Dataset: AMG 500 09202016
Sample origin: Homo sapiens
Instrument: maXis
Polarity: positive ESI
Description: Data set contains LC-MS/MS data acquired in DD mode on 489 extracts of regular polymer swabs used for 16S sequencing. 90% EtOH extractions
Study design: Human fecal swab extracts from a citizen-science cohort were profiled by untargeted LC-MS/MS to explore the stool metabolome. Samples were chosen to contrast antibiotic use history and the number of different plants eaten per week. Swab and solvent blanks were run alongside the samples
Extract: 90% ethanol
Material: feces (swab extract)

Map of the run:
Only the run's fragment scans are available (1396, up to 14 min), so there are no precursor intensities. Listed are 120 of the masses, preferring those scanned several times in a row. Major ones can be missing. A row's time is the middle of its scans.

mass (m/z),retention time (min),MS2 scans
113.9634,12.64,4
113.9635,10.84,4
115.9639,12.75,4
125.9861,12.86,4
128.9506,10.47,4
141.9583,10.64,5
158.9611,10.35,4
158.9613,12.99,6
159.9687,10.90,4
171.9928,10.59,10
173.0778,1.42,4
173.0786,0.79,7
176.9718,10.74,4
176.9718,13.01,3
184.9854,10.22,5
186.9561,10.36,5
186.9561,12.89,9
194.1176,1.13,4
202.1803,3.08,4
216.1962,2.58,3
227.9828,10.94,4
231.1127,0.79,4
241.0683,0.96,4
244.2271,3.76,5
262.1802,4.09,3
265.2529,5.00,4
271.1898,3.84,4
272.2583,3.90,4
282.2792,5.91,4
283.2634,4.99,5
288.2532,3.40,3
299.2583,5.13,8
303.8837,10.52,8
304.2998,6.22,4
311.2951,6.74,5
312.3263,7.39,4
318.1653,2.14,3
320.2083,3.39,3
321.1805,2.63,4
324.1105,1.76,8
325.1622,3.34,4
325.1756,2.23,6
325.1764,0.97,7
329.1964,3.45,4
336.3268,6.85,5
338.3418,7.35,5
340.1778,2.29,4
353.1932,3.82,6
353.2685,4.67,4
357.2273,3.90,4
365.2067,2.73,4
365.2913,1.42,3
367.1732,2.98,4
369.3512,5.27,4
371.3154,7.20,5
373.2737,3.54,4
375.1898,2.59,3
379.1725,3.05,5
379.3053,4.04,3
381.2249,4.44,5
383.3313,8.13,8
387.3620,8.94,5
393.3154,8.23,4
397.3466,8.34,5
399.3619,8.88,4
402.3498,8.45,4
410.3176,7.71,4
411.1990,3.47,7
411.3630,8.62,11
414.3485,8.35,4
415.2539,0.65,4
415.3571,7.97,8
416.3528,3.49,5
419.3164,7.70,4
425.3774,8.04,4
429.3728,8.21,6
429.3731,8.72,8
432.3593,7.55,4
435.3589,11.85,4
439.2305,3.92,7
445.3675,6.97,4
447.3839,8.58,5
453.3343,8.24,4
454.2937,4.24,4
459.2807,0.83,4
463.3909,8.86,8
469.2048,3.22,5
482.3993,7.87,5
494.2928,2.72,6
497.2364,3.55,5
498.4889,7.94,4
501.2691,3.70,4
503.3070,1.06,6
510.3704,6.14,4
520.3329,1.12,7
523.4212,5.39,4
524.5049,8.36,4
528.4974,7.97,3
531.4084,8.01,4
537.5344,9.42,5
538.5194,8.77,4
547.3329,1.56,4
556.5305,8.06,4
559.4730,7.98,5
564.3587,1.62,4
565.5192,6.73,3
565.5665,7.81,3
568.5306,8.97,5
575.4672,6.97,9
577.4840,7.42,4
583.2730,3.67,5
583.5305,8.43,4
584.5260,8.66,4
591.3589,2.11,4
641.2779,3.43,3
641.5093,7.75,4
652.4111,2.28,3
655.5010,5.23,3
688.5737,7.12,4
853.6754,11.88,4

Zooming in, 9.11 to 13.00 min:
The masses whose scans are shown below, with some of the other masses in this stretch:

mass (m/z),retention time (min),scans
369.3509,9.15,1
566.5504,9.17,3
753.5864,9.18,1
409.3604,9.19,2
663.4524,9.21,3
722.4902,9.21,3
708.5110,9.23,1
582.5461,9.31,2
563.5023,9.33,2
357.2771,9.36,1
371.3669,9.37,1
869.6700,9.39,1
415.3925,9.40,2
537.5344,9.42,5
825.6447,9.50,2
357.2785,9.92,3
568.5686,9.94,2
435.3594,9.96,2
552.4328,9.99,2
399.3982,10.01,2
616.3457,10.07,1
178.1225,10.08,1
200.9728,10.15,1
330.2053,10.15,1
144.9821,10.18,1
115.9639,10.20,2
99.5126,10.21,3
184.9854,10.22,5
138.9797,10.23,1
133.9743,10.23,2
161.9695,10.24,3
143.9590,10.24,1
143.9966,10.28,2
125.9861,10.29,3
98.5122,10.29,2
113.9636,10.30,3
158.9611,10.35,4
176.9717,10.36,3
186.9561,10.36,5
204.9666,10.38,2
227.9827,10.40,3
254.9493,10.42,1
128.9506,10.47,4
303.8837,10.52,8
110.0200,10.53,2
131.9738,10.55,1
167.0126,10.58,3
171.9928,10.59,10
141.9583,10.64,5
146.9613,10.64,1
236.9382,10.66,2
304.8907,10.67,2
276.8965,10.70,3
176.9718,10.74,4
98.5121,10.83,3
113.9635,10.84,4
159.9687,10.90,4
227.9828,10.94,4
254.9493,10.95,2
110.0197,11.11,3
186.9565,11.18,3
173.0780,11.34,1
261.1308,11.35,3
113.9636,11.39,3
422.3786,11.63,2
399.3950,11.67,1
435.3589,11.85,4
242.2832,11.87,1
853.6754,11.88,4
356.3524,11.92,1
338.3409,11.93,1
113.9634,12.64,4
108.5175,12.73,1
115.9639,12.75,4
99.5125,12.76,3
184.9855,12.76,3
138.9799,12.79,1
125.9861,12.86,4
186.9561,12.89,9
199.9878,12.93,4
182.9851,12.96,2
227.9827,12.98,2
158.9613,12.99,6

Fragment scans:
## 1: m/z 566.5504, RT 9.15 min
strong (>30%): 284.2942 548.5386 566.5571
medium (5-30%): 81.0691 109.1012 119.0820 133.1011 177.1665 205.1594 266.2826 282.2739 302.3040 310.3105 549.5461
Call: Likely formula C36H71NO3 ([M+H]+, ion C36H72NO3+). Likely class: Sphingolipids.
Peak assignments:
- m/z 548.5386 C36H70NO2+ loss of H2O
- m/z 310.3105 C20H40NO+
- m/z 302.3040 C18H40NO2+
- m/z 284.2942 C18H38NO+
- m/z 266.2826 C18H36N+
- m/z 205.1594 C14H21O+
- m/z 133.1011 C10H13+
- m/z 109.1012 C8H13+
- m/z 81.0691 C6H9+

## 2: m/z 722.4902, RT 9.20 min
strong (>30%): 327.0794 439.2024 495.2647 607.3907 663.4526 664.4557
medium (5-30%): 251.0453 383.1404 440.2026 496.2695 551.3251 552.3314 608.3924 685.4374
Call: Ion formula probably C44H69NO5P+.
Peak assignments:
- m/z 663.4526 C42H64O4P+ loss of C2H5NO
- m/z 607.3907 C38H56O4P+
- m/z 551.3251 C34H48O4P+
- m/z 495.2647 C30H40O4P+
- m/z 439.2024 C26H32O4P+
- m/z 251.0453 C12H12O4P+

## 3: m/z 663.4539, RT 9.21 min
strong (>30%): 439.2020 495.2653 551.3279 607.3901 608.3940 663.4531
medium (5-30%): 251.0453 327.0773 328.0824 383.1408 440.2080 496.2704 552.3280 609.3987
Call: Tris(2,4-di-tert-butylphenyl)phosphate, C42H63O4P, [M+H]+, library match (level 2). SMILES CC(C)(C)c1ccc(OP(=O)(Oc2ccc(C(C)(C)C)cc2C(C)(C)C)Oc2ccc(C(C)(C)C)cc2C(C)(C)C)c(C(C)(C)C)c1. Belongs to Organic phosphoric acids and derivatives.
Peak assignments:
- m/z 663.4531 precursor
- m/z 607.3901 C38H56O4P+ loss of C4H8
- m/z 551.3279 C34H48O4P+
- m/z 495.2653 C30H40O4P+
- m/z 439.2020 C26H32O4P+
- m/z 383.1408 C22H24O4P+
- m/z 327.0773 C18H16O4P+

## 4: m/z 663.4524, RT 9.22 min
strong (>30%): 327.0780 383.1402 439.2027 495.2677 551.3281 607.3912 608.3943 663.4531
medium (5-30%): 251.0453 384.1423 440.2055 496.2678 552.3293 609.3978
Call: Level 2: Tris(2,4-di-tert-butylphenyl)phosphate | C42H63O4P | [M+H]+ | C(C)(C)(C)c1cc(C(C)(C)C)ccc1OP(=O)(Oc1ccc(C(C)(C)C)cc1C(C)(C)C)Oc1ccc(C(C)(C)C)cc1C(C)(C)C. Belongs to Organic acids and derivatives / Organic phosphoric acids and derivatives.
Peak assignments:
- m/z 663.4531 precursor
- m/z 607.3912 C38H56O4P+ loss of C4H8
- m/z 551.3281 C34H48O4P+
- m/z 495.2677 C30H40O4P+
- m/z 439.2027 C26H32O4P+
- m/z 383.1402 C22H24O4P+

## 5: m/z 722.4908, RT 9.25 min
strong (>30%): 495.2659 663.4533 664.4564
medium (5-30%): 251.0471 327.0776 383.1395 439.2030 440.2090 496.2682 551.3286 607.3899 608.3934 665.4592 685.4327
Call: Ion formula probably C44H69NO5P+.
Peak assignments:
- m/z 663.4533 C42H64O4P+ loss of C2H5NO
- m/z 607.3899 C38H56O4P+
- m/z 551.3286 C34H48O4P+
- m/z 495.2659 C30H40O4P+
- m/z 439.2030 C26H32O4P+
- m/z 383.1395 C22H24O4P+
- m/z 327.0776 C18H16O4P+

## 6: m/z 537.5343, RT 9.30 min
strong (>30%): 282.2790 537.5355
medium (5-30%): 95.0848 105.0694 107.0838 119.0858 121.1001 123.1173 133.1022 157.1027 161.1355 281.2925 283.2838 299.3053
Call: Tentatively N-[2-(hexadecanoylamino)ethyl]hexadecanamide, CCCCCCCCCCCCCCCC(=O)NCCNC(=O)CCCCCCCCCCCCCCC or a related isomer (C34H68N2O2, [M+H]+). Likely class: Fatty Acyls. This scan alone may not settle the call.
Peak assignments:
- m/z 537.5355 precursor
- m/z 299.3053 C18H39N2O+
- m/z 282.2790 C18H36NO+
- m/z 123.1173 C9H15+
- m/z 121.1001 C9H13+
- m/z 119.0858 C9H11+
- m/z 105.0694 C8H9+
- m/z 95.0848 C7H11+

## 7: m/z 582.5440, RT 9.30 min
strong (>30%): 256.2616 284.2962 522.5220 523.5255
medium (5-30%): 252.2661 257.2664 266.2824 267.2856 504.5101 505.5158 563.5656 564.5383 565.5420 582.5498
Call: Likely formula C36H71NO4 ([M+H]+, ion C36H72NO4+).
Peak assignments:
- m/z 582.5498 precursor
- m/z 522.5220 C34H68NO2+ loss of C2H4O2
- m/z 504.5101 C34H66NO+ loss of C2H6O3
- m/z 284.2962 C18H38NO+
- m/z 266.2824 C18H36N+
- m/z 256.2616 C16H34NO+

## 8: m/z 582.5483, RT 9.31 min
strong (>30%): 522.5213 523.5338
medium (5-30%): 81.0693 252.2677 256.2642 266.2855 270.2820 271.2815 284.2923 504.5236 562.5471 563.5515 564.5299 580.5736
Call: Likely formula C36H71NO4 ([M+H]+, ion C36H72NO4+).
Peak assignments:
- m/z 522.5213 C34H68NO2+ loss of C2H4O2
- m/z 266.2855 C18H36N+
- m/z 256.2642 C16H34NO+
- m/z 252.2677 C17H34N+
- m/z 81.0693 C6H9+

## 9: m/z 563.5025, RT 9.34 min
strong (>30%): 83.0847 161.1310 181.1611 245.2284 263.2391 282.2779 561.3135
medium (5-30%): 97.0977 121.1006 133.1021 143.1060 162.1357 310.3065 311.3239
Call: Ion formula probably C36H67O4+.

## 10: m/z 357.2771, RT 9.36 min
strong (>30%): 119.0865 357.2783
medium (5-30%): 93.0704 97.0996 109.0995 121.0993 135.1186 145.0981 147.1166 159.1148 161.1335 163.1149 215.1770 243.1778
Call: Ion formula C24H37O2+; adduct and structure open. This scan alone may not settle the call.

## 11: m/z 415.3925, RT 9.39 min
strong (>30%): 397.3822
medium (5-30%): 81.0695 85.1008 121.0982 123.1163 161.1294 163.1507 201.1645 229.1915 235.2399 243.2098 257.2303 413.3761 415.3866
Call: Ion formula C29H51O+; adduct and structure open. Likely class: Steroids and steroid derivatives.
Peak assignments:
- m/z 397.3822 C29H49+ loss of H2O
- m/z 243.2098 C18H27+
- m/z 201.1645 C15H21+
- m/z 123.1163 C9H15+
- m/z 85.1008 C6H13+
- m/z 81.0695 C6H9+

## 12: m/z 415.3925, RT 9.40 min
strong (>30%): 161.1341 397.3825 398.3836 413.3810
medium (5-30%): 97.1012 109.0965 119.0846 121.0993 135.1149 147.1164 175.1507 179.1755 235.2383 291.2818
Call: Ion formula C29H51O+; adduct and structure open. Much of the strong signal is not assigned to this ion.

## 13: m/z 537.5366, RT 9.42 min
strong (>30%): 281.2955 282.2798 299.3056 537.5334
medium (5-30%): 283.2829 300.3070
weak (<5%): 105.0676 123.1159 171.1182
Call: Tentatively N-[2-(hexadecanoylamino)ethyl]hexadecanamide, CCCCCCCCCCCCCCCC(=O)NCCNC(=O)CCCCCCCCCCCCCCC or a related isomer (C34H68N2O2, [M+H]+). Likely class: Fatty Acyls.
Peak assignments:
- m/z 537.5334 precursor
- m/z 299.3056 C18H39N2O+
- m/z 282.2798 C18H36NO+
- m/z 281.2955 C18H37N2+

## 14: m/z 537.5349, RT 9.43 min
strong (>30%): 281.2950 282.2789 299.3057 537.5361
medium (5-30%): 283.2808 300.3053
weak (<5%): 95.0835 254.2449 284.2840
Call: Tentatively N-[2-(hexadecanoylamino)ethyl]hexadecanamide, CCCCCCCCCCCCCCCC(=O)NCCNC(=O)CCCCCCCCCCCCCCC or a related isomer (C34H68N2O2, [M+H]+). Likely class: Fatty Acyls.
Peak assignments:
- m/z 537.5361 precursor
- m/z 299.3057 C18H39N2O+
- m/z 282.2789 C18H36NO+
- m/z 281.2950 C18H37N2+

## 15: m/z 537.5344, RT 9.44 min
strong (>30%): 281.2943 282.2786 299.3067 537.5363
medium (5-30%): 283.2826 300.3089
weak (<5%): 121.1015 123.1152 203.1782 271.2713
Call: Tentatively N-[2-(hexadecanoylamino)ethyl]hexadecanamide, CCCCCCCCCCCCCCCC(=O)NCCNC(=O)CCCCCCCCCCCCCCC or a related isomer (C34H68N2O2, [M+H]+). Likely class: Fatty Acyls.
Peak assignments:
- m/z 537.5363 precursor
- m/z 299.3067 C18H39N2O+
- m/z 282.2786 C18H36NO+
- m/z 281.2943 C18H37N2+
- m/z 203.1782 C15H23+

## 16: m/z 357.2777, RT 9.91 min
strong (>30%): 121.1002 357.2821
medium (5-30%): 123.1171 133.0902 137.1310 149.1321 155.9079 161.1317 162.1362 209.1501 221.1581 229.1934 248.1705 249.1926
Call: Small ions: 161.1317 C12H17+, 149.1321 C11H17+, 123.1171 C9H15+.

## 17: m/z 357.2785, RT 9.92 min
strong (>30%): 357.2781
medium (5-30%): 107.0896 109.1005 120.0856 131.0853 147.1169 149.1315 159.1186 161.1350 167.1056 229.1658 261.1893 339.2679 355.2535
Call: Ion formula C24H37O2+; adduct and structure open.

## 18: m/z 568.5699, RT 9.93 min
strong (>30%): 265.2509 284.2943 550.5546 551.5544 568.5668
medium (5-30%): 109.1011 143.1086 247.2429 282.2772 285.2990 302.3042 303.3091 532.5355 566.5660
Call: Ion formula probably C36H74NO3+. This scan alone may not settle the call.
Peak assignments:
- m/z 568.5668 precursor
- m/z 550.5546 C36H72NO2+ loss of H2O
- m/z 302.3042 C18H40NO2+
- m/z 284.2943 C18H38NO+
- m/z 282.2772 C18H36NO+
- m/z 265.2509 C18H33O+
- m/z 247.2429 C18H31+
- m/z 109.1011 C8H13+

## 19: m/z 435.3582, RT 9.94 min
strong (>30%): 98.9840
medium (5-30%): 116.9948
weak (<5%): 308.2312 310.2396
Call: Tentatively Tris(2-ethylhexyl)phosphate, CCCCC(CC)COP(=O)(OCC(CC)CCCC)OCC(CC)CCCC or a related isomer (C24H51O4P, [M+H]+). Likely class: Organic phosphoric acids and derivatives.
Peak assignments:
- m/z 98.9840 H4O4P+
Chance of each structure for C24H51O4P [M+H]+:
- Tris(2-ethylhexyl)phosphate, CCCCC(CC)COP(=O)(OCC(CC)CCCC)OCC(CC)CCCC (0.43)
- didodecyl hydrogen phosphate, CCCCCCCCCCCCOP(=O)(O)OCCCCCCCCCCCC (0.05)
- trioctyl phosphate, CCCCCCCCOP(=O)(OCCCCCCCC)OCCCCCCCC (0.04)
- something else (0.48)

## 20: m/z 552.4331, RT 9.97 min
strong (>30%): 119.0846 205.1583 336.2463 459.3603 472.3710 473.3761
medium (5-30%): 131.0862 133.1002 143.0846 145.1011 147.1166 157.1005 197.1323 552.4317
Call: Small ions: 157.1005 C12H13+, 147.1166 C11H15+, 145.1011 C11H13+, 143.0846 C11H11+, 133.1002 C10H13+, 131.0862 C10H11+, 119.0846 C9H11+.

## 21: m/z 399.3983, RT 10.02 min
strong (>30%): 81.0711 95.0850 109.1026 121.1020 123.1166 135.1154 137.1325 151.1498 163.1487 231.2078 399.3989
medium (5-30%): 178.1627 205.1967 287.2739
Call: Ion formula C29H51+; adduct and structure open. This scan alone may not settle the call.

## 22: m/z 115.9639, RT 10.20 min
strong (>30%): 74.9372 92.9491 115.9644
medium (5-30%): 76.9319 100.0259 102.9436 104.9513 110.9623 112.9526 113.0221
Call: Likely inorganic or metal-containing ion.

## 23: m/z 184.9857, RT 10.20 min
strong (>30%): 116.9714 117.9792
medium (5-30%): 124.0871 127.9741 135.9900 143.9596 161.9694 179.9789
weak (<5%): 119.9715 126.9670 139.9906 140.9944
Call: Likely inorganic or metal-containing ion.

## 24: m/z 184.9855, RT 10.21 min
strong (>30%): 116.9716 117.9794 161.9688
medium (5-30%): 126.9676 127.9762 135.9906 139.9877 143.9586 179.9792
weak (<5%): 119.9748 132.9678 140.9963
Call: Likely inorganic or metal-containing ion.

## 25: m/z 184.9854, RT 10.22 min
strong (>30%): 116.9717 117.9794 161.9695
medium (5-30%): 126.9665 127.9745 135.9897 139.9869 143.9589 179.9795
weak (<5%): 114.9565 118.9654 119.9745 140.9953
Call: Likely inorganic or metal-containing ion.

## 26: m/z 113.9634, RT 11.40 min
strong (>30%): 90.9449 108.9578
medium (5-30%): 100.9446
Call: Reads as iron adduct ion (FeC2H4NO+).

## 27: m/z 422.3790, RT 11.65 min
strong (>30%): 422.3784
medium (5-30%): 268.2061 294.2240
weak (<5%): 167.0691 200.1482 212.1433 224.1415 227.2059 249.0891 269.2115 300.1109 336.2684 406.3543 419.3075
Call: Ion formula probably C30H48N+.

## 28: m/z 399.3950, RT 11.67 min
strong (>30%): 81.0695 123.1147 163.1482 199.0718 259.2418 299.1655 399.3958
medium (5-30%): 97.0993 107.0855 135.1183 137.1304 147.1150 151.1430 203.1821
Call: Small ions: 163.1482 C12H19+, 107.0855 C8H11+, 81.0695 C6H9+.

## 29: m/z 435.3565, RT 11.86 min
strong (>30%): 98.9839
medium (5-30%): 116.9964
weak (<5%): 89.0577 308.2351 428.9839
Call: Tentatively Tris(2-ethylhexyl)phosphate, CCCCC(CC)COP(=O)(OCC(CC)CCCC)OCC(CC)CCCC or a related isomer (C24H51O4P, [M+H]+). Likely class: Organic phosphoric acids and derivatives. This scan alone may not settle the call.
Peak assignments:
- m/z 98.9839 H4O4P+
Chance of each structure for C24H51O4P [M+H]+:
- Tris(2-ethylhexyl)phosphate, CCCCC(CC)COP(=O)(OCC(CC)CCCC)OCC(CC)CCCC (0.35)
- something else (0.65)

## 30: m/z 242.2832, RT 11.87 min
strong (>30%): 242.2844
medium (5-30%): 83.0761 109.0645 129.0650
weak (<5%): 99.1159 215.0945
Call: Ion formula probably C16H36N+.

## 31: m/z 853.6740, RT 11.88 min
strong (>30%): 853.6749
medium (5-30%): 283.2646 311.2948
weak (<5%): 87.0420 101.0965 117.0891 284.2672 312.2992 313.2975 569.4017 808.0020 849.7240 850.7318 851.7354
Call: Ion formula C48H94NaO10+; adduct and structure open. This ion alone may not settle the call.

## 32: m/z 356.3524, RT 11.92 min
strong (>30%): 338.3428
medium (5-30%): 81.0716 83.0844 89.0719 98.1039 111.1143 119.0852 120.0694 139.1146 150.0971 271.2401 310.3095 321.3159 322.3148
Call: Likely formula C22H45NO2 ([M+H]+, ion C22H46NO2+).
Peak assignments:
- m/z 338.3428 C22H44NO+ loss of H2O
- m/z 321.3159 C22H41O+ loss of H2O + NH3
- m/z 310.3095 C20H40NO+ loss of C2H6O
- m/z 119.0852 C9H11+
- m/z 83.0844 C6H11+

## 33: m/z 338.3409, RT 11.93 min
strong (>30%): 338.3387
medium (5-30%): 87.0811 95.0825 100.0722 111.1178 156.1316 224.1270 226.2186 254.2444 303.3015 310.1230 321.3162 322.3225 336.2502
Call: Ion formula probably C22H44NO+.

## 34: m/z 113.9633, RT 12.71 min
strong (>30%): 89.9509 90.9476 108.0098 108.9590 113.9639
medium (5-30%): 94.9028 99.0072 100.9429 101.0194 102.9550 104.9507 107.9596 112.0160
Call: Likely inorganic or metal-containing ion.

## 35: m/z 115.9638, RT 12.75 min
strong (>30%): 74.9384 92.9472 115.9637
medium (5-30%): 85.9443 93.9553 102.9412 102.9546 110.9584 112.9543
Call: Likely inorganic or metal-containing ion.

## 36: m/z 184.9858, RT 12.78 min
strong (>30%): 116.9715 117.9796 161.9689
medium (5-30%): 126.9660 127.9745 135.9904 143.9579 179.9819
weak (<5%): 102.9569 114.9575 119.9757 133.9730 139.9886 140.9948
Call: Likely inorganic or metal-containing ion.

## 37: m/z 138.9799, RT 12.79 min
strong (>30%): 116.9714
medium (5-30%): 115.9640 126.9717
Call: Likely inorganic or metal-containing ion.

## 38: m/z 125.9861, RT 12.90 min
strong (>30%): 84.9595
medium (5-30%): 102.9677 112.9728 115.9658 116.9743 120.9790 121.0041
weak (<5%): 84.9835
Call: Likely inorganic or metal-containing ion.

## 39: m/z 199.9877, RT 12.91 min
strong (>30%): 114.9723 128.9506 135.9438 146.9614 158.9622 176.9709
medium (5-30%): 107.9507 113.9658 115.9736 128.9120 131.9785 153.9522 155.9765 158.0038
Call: Likely inorganic or metal-containing ion.

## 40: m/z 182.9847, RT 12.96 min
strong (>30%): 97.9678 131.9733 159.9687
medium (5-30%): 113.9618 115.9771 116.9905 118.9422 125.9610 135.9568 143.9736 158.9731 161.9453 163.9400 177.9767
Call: Likely inorganic or metal-containing ion.

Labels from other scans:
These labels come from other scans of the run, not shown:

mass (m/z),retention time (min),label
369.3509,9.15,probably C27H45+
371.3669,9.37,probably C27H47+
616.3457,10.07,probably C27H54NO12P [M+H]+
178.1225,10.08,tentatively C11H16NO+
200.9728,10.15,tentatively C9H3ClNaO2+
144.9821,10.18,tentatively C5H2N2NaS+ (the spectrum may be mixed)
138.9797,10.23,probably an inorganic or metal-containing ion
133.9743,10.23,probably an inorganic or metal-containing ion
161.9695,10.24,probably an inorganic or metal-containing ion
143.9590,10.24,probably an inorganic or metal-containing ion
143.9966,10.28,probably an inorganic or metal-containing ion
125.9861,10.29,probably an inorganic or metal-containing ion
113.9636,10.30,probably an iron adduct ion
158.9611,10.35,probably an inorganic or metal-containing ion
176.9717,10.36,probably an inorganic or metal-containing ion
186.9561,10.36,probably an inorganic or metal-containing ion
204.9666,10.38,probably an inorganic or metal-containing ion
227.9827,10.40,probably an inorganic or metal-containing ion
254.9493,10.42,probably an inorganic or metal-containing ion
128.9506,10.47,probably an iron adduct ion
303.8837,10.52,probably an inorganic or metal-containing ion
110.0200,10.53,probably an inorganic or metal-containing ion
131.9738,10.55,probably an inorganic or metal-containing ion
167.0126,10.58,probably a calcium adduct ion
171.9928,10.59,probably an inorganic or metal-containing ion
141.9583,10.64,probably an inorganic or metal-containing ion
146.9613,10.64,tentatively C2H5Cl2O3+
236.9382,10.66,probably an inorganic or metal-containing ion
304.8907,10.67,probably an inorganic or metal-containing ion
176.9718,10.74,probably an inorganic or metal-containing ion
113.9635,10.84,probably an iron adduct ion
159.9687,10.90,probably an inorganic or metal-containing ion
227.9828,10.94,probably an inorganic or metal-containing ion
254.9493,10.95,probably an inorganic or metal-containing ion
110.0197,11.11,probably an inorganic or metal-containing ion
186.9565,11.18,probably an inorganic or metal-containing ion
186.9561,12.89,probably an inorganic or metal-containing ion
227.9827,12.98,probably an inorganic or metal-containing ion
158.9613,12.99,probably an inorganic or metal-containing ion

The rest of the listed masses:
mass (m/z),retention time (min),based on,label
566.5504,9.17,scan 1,probably C36H71NO3 [M+H]+
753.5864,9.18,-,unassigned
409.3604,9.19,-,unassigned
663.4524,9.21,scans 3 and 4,"putatively Tris(2,4-di-tert-butylphenyl)phosphate, C42H63O4P [M+H]+, usually a lab contaminant"
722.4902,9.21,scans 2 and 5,tentatively C44H69NO5P+
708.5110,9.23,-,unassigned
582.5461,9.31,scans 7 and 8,probably C36H71NO4 [M+H]+
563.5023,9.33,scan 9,tentatively C36H67O4+
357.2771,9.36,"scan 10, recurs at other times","probably C24H37O2+ (perhaps background, or a peak's tail)"
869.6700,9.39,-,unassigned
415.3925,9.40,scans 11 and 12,C29H51O+
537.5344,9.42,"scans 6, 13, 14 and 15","tentatively N-[2-(hexadecanoylamino)ethyl]hexadecanamide or an isomer, C34H68N2O2 [M+H]+, usually a lab contaminant"
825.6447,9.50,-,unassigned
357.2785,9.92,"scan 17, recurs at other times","probably C24H37O2+ (perhaps background, or a peak's tail)"
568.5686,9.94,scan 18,tentatively C36H74NO3+
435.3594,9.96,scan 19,"tentatively Tris(2-ethylhexyl)phosphate or an isomer, C24H51O4P [M+H]+, usually a lab contaminant"
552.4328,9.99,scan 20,unassigned
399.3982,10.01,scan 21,probably C29H51+
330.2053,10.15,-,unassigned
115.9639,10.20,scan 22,probably an inorganic or metal-containing ion
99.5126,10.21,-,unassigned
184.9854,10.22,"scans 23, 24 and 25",probably an inorganic or metal-containing ion
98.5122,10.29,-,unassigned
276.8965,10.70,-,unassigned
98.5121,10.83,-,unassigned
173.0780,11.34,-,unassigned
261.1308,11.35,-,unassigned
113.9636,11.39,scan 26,probably an iron adduct ion
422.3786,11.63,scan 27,tentatively C30H48N+
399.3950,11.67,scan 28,unassigned
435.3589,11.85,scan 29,"tentatively Tris(2-ethylhexyl)phosphate or an isomer, C24H51O4P [M+H]+, usually a lab contaminant"
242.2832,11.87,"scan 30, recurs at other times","tentatively C16H36N+ (perhaps background, or a peak's tail)"
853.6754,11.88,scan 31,probably C48H94NaO10+
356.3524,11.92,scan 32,probably C22H45NO2 [M+H]+
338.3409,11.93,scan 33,tentatively C22H44NO+
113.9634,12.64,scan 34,probably an inorganic or metal-containing ion
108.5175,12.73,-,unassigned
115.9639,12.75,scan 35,probably an inorganic or metal-containing ion
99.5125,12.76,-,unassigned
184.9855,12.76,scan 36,probably an inorganic or metal-containing ion
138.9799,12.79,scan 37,probably an inorganic or metal-containing ion
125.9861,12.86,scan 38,probably an inorganic or metal-containing ion
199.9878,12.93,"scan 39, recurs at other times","probably an inorganic or metal-containing ion (perhaps background, or a peak's tail)"
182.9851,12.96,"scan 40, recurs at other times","probably an inorganic or metal-containing ion (perhaps background, or a peak's tail)"